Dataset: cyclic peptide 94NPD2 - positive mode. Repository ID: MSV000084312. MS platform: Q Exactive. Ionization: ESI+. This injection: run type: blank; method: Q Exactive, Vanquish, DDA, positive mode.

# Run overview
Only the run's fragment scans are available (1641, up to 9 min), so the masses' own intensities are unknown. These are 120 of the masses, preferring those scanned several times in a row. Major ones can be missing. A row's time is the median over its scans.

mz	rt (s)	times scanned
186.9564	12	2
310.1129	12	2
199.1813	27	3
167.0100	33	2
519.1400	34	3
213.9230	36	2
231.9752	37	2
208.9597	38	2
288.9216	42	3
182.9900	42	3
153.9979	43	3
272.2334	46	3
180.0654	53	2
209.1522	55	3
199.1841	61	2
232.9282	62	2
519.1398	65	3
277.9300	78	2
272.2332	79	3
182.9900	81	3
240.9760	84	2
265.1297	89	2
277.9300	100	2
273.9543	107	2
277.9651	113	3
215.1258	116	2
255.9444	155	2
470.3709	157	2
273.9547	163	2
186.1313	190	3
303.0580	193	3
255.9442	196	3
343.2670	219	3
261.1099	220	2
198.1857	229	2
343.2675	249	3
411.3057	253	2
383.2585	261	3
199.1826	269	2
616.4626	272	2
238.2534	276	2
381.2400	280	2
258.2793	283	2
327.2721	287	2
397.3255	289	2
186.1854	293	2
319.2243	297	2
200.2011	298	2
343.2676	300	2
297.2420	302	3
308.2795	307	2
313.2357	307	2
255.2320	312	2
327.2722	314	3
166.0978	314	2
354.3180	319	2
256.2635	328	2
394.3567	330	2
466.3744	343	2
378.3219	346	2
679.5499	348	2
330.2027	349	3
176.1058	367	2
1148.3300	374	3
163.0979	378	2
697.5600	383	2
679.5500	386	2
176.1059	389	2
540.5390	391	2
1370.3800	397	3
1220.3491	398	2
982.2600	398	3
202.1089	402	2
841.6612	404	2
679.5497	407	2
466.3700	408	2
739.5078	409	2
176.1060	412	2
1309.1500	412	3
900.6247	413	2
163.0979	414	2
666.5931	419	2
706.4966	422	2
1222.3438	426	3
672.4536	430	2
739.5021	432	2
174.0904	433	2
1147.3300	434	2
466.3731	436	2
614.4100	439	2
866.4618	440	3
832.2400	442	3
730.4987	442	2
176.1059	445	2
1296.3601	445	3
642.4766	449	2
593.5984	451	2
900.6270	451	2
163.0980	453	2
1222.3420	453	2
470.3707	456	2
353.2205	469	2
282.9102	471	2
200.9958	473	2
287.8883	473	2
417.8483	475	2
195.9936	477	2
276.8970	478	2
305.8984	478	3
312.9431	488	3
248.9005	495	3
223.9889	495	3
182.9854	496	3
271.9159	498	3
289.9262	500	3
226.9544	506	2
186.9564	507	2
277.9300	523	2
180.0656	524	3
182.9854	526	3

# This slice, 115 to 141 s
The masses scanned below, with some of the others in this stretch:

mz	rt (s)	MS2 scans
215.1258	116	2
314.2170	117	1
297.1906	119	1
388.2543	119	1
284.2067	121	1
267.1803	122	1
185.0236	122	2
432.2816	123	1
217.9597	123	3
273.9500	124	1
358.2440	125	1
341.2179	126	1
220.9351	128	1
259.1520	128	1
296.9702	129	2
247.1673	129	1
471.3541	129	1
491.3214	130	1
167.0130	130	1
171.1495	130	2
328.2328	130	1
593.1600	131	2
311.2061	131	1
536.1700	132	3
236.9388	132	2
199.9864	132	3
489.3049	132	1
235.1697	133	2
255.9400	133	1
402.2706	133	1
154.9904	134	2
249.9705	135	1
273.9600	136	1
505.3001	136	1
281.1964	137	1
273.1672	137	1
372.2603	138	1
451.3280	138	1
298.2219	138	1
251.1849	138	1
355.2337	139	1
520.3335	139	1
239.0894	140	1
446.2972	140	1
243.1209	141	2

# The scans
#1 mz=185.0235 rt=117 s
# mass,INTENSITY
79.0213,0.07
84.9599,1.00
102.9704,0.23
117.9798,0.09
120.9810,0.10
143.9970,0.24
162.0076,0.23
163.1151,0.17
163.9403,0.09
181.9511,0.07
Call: Likely inorganic or metal-containing ion. (p = 0.80)

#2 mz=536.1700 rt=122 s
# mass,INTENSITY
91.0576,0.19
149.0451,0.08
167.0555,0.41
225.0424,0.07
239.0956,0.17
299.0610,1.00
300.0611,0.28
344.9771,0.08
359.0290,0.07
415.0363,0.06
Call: Likely siloxane background ion. (p = 0.95)

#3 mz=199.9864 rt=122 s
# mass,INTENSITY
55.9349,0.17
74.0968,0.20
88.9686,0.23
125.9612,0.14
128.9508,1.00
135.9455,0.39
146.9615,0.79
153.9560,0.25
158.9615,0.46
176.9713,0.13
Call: Likely inorganic or metal-containing ion. (p = 0.80)

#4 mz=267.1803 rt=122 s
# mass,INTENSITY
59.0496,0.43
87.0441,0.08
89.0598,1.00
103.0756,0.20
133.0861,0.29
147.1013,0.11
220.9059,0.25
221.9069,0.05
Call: C12H27O6+; most likely C12H26O6 as [M+H]+. No structure assigned. (p = 0.97). Class: Organooxygen compounds.
Possible structures for C12H26O6 [M+H]+ (probability): 0.08 CC(O)COCCOCCOCCOCC(C)O; 0.05 CC(CO)OCCOCCOCCOC(C)CO; 0.05 OCCCOCCOCCOCCOCCCO; 0.04 CC(CO)OCC(C)OCCOCCOCCO (in silico); 0.03 CC(O)COC(C)COCCOCCOCCO (in silico); 0.75 something else
Fragment ions: 147.1013 C7H15O3+; 133.0861 C6H13O3+; 103.0756 C5H11O2+; 89.0598 C4H9O2+; 87.0441 C4H7O2+; 59.0496 C3H7O+

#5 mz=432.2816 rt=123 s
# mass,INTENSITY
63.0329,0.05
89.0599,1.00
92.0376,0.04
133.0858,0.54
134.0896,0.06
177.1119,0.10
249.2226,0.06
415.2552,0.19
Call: Likely Nonaethylene glycol, OCCOCCOCCOCCOCCOCCOCCOCCOCCO (C18H38O10, [M+NH4]+). (p = 0.86). Class: Organooxygen compounds.
Possible structures for C18H38O10 [M+NH4]+ (probability): 0.86 Nonaethylene glycol, OCCOCCOCCOCCOCCOCCOCCOCCOCCO; 0.14 something else
Fragment ions: 415.2552 C18H39O10+; 249.2226 C17H29O+; 177.1119 C8H17O4+ (*CCOCCOCCOCCO); 133.0858 C6H13O3+ (*CCOCCOCCO); 89.0599 C4H9O2+ (*CCOCCO)

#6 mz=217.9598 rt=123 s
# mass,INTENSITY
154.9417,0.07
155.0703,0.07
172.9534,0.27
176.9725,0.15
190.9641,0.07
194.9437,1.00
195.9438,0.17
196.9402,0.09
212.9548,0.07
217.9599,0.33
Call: Likely inorganic or metal-containing ion. (p = 0.80)

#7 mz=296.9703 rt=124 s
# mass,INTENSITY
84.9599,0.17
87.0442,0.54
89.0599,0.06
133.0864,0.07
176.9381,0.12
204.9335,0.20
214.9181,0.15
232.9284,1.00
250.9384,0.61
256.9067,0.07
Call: Likely inorganic or metal-containing ion. (p = 0.80)

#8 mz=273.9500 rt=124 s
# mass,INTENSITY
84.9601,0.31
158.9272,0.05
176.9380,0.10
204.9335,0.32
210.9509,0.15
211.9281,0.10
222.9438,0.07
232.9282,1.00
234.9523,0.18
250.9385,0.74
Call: Likely inorganic or metal-containing ion. (p = 0.80)

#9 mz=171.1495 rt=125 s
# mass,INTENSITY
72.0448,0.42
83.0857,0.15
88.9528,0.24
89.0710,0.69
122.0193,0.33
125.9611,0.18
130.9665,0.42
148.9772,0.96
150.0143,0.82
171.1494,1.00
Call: Best ion formula, uncertain: C9H19N2O+. A better scan would help confirm this. Some main peaks are unassigned, so the spectrum may be mixed.

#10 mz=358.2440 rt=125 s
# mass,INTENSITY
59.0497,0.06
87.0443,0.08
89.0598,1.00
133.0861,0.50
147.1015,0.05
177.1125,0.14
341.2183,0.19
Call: C15H36NO8+; most likely C15H32O8 as [M+NH4]+. No structure assigned. (p = 0.99). Class: Organooxygen compounds.
Fragment ions: 341.2183 C15H33O8+; 177.1125 C8H17O4+; 147.1015 C7H15O3+; 133.0861 C6H13O3+; 89.0598 C4H9O2+; 87.0443 C4H7O2+; 59.0497 C3H7O+

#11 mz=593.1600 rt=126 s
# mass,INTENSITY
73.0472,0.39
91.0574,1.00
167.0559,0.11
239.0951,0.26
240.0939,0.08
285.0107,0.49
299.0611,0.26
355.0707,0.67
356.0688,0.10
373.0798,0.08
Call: Likely siloxane background ion. (p = 0.95)

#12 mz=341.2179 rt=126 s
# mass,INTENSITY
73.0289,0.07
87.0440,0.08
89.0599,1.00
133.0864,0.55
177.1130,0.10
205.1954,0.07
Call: Elutes with scan 10, and the two masses fit one molecule, C15H32O8, as [M+NH4]+ there and [M+H]+ here. So this ion is probably C15H33O8+.
Possible structures for C15H32O8 [M+H]+ (probability): 0.26 CC(O)COCCOCCOCCOCCOCCOCCO; 0.21 COCCOCCOCCOCCOCCOCCOCCO; 0.10 OCCCOCCOCCOCCOCCOCCOCCO; 0.08 CC(CO)OCCOCCOCCOCCOCCOCCO (in silico); 0.35 something else
Fragment ions: 177.1130 C8H17O4+; 133.0864 C6H13O3+; 89.0599 C4H9O2+; 87.0440 C4H7O2+; 73.0289 C3H5O2+

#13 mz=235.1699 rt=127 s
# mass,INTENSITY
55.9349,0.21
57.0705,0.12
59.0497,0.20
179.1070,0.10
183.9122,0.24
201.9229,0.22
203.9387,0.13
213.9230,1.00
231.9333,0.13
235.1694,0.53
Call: Best ion formula, uncertain: C15H23O2+. A better scan would help confirm this. Some main peaks are unassigned, so the spectrum may be mixed.

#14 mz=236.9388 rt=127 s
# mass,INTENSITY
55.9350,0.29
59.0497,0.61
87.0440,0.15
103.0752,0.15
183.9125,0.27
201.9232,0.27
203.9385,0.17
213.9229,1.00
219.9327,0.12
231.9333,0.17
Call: Likely inorganic or metal-containing ion. (p = 0.80)

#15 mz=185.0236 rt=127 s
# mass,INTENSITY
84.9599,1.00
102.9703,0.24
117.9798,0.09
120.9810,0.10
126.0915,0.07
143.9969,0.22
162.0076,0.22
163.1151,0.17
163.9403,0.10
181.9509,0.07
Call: Likely inorganic or metal-containing ion. (p = 0.80)

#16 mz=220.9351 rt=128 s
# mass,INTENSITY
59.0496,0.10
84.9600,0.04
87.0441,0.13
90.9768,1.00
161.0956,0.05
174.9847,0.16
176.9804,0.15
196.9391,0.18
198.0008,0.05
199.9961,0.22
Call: Likely inorganic or metal-containing ion. (p = 0.80)

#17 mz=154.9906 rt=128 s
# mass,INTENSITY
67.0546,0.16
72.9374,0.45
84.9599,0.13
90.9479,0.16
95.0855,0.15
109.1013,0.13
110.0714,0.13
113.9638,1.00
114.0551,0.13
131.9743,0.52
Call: Probably not a sample metabolite as such: iron adduct ion, FeC4H7N2O+. (p = 0.96)

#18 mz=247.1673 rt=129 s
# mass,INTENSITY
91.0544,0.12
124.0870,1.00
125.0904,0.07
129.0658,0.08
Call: The ion at 124.0870 would be the monomer if this is a proton-bound dimer. Candidate ion formulas, none certain: C16H23O2+ 0.30.

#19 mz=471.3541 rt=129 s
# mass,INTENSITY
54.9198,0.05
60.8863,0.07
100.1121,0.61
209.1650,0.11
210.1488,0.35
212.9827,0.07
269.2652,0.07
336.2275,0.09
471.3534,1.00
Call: C24H47N4O5+; most likely C24H46N4O5 as [M+H]+. No structure assigned. A better scan would help confirm this. (p = 0.80).
Possible structures for C24H46N4O5 [M+H]+ (probability): 0.29 NCCCCCCNC(=O)CCCCC(=O)NCCCCCCNC(=O)CCCCC(=O)O; 0.71 something else
Fragment ions: 471.3534 C24H47N4O5+ precursor; 210.1488 C12H20NO2+; 209.1650 C12H21N2O+; 100.1121 C6H14N+

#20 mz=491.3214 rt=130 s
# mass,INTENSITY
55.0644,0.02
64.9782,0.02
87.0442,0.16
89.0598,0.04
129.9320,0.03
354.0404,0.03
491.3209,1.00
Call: Best ion formula, uncertain: C24H44N4NaO5+. Another ion of the same compound would help confirm this. (p = 0.70).
Fragment ions: 491.3209 C24H44N4NaO5+ precursor; 87.0442 C4H7O2+

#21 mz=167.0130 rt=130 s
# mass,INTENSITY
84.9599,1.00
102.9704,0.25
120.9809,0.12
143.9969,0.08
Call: Likely inorganic or metal-containing ion. (p = 0.80)

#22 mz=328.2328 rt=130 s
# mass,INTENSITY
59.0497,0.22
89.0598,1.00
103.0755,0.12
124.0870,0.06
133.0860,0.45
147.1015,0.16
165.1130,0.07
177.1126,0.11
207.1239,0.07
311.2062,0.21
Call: C14H34NO7+; most likely C14H30O7 as [M+NH4]+. No structure assigned. (p = 0.96). Class: Organooxygen compounds.
Possible structures for C14H30O7 [M+NH4]+ (probability): 0.10 OCCCOCCOCCOCCOCCOCCCO; 0.05 OCCCOCCCOCCOCCOCCOCCO (in silico); 0.04 CC(O)COC(C)COCCOCCOCCOCCO (in silico); 0.81 something else
Fragment ions: 311.2062 C14H31O7+; 177.1126 C8H17O4+; 165.1130 C7H17O4+; 147.1015 C7H15O3+; 133.0860 C6H13O3+; 103.0755 C5H11O2+; 89.0598 C4H9O2+; 59.0497 C3H7O+

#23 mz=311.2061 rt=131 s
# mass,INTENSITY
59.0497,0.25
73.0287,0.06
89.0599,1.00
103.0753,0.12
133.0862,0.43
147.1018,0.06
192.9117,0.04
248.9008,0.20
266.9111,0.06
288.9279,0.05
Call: Appears at about the same time as scan 22, and the two masses fit one molecule, C14H30O7, as [M+NH4]+ there and [M+H]+ here. The ion is then C14H31O7+.
Possible structures for C14H30O7 [M+H]+ (probability): 0.08 CC(O)COC(C)COCCOCCOCCOCCO (in silico); 0.07 CC(CO)OCC(C)OCCOCCOCCOCCO (in silico); 0.03 CC(O)COCCOCCOCCOCCOCC(C)O (in silico); 0.82 something else
Fragment ions: 147.1018 C7H15O3+; 133.0862 C6H13O3+; 103.0753 C5H11O2+; 89.0599 C4H9O2+; 73.0287 C3H5O2+; 59.0497 C3H7O+

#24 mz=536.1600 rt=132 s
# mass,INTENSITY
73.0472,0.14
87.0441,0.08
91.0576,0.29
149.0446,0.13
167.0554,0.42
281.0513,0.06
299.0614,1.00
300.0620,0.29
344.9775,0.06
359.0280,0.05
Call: Likely siloxane background ion. (p = 0.95)

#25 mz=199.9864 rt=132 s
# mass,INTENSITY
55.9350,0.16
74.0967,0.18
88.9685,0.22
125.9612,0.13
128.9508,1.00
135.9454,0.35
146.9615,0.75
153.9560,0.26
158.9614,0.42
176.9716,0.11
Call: Likely inorganic or metal-containing ion. (p = 0.80)

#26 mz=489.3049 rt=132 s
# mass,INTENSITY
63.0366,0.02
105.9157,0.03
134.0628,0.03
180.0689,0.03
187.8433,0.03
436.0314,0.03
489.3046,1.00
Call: The ion is C24H42N4NaO5+. Another ion of the same compound would help confirm this.

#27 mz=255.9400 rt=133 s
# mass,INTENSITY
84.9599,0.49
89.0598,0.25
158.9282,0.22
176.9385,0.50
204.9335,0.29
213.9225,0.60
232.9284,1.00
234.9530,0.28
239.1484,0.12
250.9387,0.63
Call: Likely inorganic or metal-containing ion. (p = 0.80)

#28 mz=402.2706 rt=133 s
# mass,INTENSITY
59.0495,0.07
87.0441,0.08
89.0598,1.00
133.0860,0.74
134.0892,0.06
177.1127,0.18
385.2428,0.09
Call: C17H40NO9+; most likely C17H36O9 as [M+NH4]+. No structure assigned. (p = 0.97). Class: Organooxygen compounds.
Possible structures for C17H36O9 [M+NH4]+ (probability): 0.23 COCCOCCOCCOCCOCCOCCOCCOCCO; 0.06 OCCOCCOCCOCCCOCCOCCOCCOCCO (in silico); 0.03 OCCOCCOCCCOCCOCCOCCOCCOCCO (in silico); 0.68 something else
Fragment ions: 385.2428 C17H37O9+; 177.1127 C8H17O4+; 133.0860 C6H13O3+; 89.0598 C4H9O2+; 87.0441 C4H7O2+; 59.0495 C3H7O+

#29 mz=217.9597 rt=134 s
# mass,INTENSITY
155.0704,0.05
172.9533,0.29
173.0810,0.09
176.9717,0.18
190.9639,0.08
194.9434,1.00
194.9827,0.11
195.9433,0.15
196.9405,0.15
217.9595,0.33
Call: Likely inorganic or metal-containing ion. (p = 0.80)

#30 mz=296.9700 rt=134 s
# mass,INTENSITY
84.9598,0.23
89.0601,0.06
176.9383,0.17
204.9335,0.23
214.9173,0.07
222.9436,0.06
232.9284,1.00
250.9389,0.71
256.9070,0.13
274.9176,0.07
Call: Likely inorganic or metal-containing ion. (p = 0.80)

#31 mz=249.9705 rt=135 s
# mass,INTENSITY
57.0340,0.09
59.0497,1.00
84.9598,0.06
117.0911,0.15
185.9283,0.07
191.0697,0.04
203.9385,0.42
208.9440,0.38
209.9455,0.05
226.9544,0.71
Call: Likely inorganic or metal-containing ion. (p = 0.80)

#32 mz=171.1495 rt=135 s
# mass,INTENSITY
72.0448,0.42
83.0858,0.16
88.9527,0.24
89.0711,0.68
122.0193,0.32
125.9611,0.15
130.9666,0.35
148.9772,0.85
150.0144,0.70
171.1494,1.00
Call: Fragments with one fitting formula: 89.0711 C3H9N2O+, 83.0858 C6H11+, 72.0448 C3H6NO+.

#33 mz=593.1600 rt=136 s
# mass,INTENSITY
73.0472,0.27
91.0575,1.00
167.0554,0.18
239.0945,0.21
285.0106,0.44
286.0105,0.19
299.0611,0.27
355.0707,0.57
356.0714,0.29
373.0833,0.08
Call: Likely siloxane background ion. (p = 0.95)

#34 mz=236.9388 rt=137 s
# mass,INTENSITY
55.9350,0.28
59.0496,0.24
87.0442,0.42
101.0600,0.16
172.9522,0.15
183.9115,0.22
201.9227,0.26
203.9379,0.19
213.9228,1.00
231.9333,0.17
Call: Likely inorganic or metal-containing ion. (p = 0.80)

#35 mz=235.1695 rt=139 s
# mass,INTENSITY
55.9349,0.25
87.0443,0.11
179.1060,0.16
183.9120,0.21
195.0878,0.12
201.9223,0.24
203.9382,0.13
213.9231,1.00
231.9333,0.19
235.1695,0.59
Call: Best ion formula, uncertain: C15H23O2+. A better scan would help confirm this. Some main peaks are unassigned, so the spectrum may be mixed.

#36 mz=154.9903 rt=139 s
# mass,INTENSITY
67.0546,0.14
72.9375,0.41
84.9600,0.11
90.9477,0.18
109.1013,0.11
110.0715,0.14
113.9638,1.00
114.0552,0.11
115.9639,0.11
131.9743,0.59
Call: Probably not a sample metabolite as such: iron adduct ion, FeC4H7N2O+. (p = 0.96)

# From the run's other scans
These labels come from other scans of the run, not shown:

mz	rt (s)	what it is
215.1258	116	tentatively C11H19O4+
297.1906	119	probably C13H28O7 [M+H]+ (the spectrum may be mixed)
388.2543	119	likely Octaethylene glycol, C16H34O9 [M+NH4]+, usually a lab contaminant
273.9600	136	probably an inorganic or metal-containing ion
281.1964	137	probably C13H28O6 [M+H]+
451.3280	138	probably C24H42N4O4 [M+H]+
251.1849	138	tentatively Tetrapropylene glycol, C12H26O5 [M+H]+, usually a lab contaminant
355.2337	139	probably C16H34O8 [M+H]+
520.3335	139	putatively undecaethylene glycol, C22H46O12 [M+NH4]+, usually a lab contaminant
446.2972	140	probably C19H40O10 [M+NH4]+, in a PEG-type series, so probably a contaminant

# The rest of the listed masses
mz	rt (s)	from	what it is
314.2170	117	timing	probably [M+NH4]+ of the molecule that gives 297.1906 (C13H28O7)
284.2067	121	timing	probably [M+NH4]+ of the molecule that gives 267.1803 (C12H26O6)
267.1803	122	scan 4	probably C12H26O6 [M+H]+
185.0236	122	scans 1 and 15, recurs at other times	probably an inorganic or metal-containing ion (perhaps background, or a peak's tail)
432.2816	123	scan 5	likely Nonaethylene glycol, C18H38O10 [M+NH4]+, usually a lab contaminant
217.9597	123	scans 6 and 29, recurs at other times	probably an inorganic or metal-containing ion (perhaps background, or a peak's tail)
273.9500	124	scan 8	probably an inorganic or metal-containing ion
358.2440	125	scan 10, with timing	probably [M+NH4]+ of the molecule that gives 341.2179 (C15H32O8)
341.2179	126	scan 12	probably C15H32O8 [M+H]+
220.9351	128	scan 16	probably an inorganic or metal-containing ion
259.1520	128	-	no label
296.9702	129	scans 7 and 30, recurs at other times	probably an inorganic or metal-containing ion (perhaps background, or a peak's tail)
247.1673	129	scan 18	no label
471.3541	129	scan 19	probably C24H46N4O5 [M+H]+
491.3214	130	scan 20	tentatively C24H44N4NaO5+
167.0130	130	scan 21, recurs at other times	probably an inorganic or metal-containing ion (perhaps background, or a peak's tail)
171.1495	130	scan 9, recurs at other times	tentatively C9H19N2O+ (the spectrum may be mixed) (perhaps background, or a peak's tail)
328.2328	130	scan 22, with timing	probably [M+NH4]+ of the molecule that gives 311.2061 (C14H30O7)
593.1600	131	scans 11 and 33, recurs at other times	probably a siloxane background ion (perhaps background, or a peak's tail)
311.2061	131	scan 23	probably C14H30O7 [M+H]+
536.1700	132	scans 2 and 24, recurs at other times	probably a siloxane background ion (perhaps background, or a peak's tail)
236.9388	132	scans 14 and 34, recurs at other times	probably an inorganic or metal-containing ion (perhaps background, or a peak's tail)
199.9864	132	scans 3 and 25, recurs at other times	probably an inorganic or metal-containing ion (perhaps background, or a peak's tail)
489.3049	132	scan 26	probably C24H42N4NaO5+
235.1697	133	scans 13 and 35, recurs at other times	tentatively C15H23O2+ (the spectrum may be mixed) (perhaps background, or a peak's tail)
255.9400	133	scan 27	probably an inorganic or metal-containing ion
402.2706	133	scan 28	probably C17H36O9 [M+NH4]+, in a PEG-type series, so probably a contaminant
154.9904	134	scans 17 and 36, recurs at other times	probably an iron adduct ion (perhaps background, or a peak's tail)
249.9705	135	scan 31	probably an inorganic or metal-containing ion
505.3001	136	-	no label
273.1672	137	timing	probably [M+Na]+ of the molecule that gives 251.1849 (tentatively Tetrapropylene glycol), usually a lab contaminant
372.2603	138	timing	probably [M+NH4]+ of the molecule that gives 355.2337 (C16H34O8)
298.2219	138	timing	probably [M+NH4]+ of the molecule that gives 281.1964 (C13H28O6)
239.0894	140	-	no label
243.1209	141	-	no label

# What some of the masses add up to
- At 119 s, 2 masses probably come from one molecule, C13H28O7: 297.1906 [M+H]+ and 314.2170 [M+NH4]+.
- At 122 s, 2 masses probably come from one molecule, C12H26O6: 267.1803 [M+H]+ and 284.2067 [M+NH4]+.
- At 126 s, 2 masses probably come from one molecule, C15H32O8: 341.2179 [M+H]+ and 358.2440 [M+NH4]+.
- At 131 s, 2 masses probably come from one molecule, C14H30O7: 311.2061 [M+H]+ and 328.2328 [M+NH4]+.
- At 137 s, 2 masses probably come from one molecule, C13H28O6: 281.1964 [M+H]+ and 298.2219 [M+NH4]+.
- At 138 s, 2 masses probably come from one molecule, tentatively Tetrapropylene glycol (C12H26O5), usually a lab contaminant: 251.1849 [M+H]+ and 273.1672 [M+Na]+.
- At 139 s, 2 masses probably come from one molecule, C16H34O8: 355.2337 [M+H]+ and 372.2603 [M+NH4]+.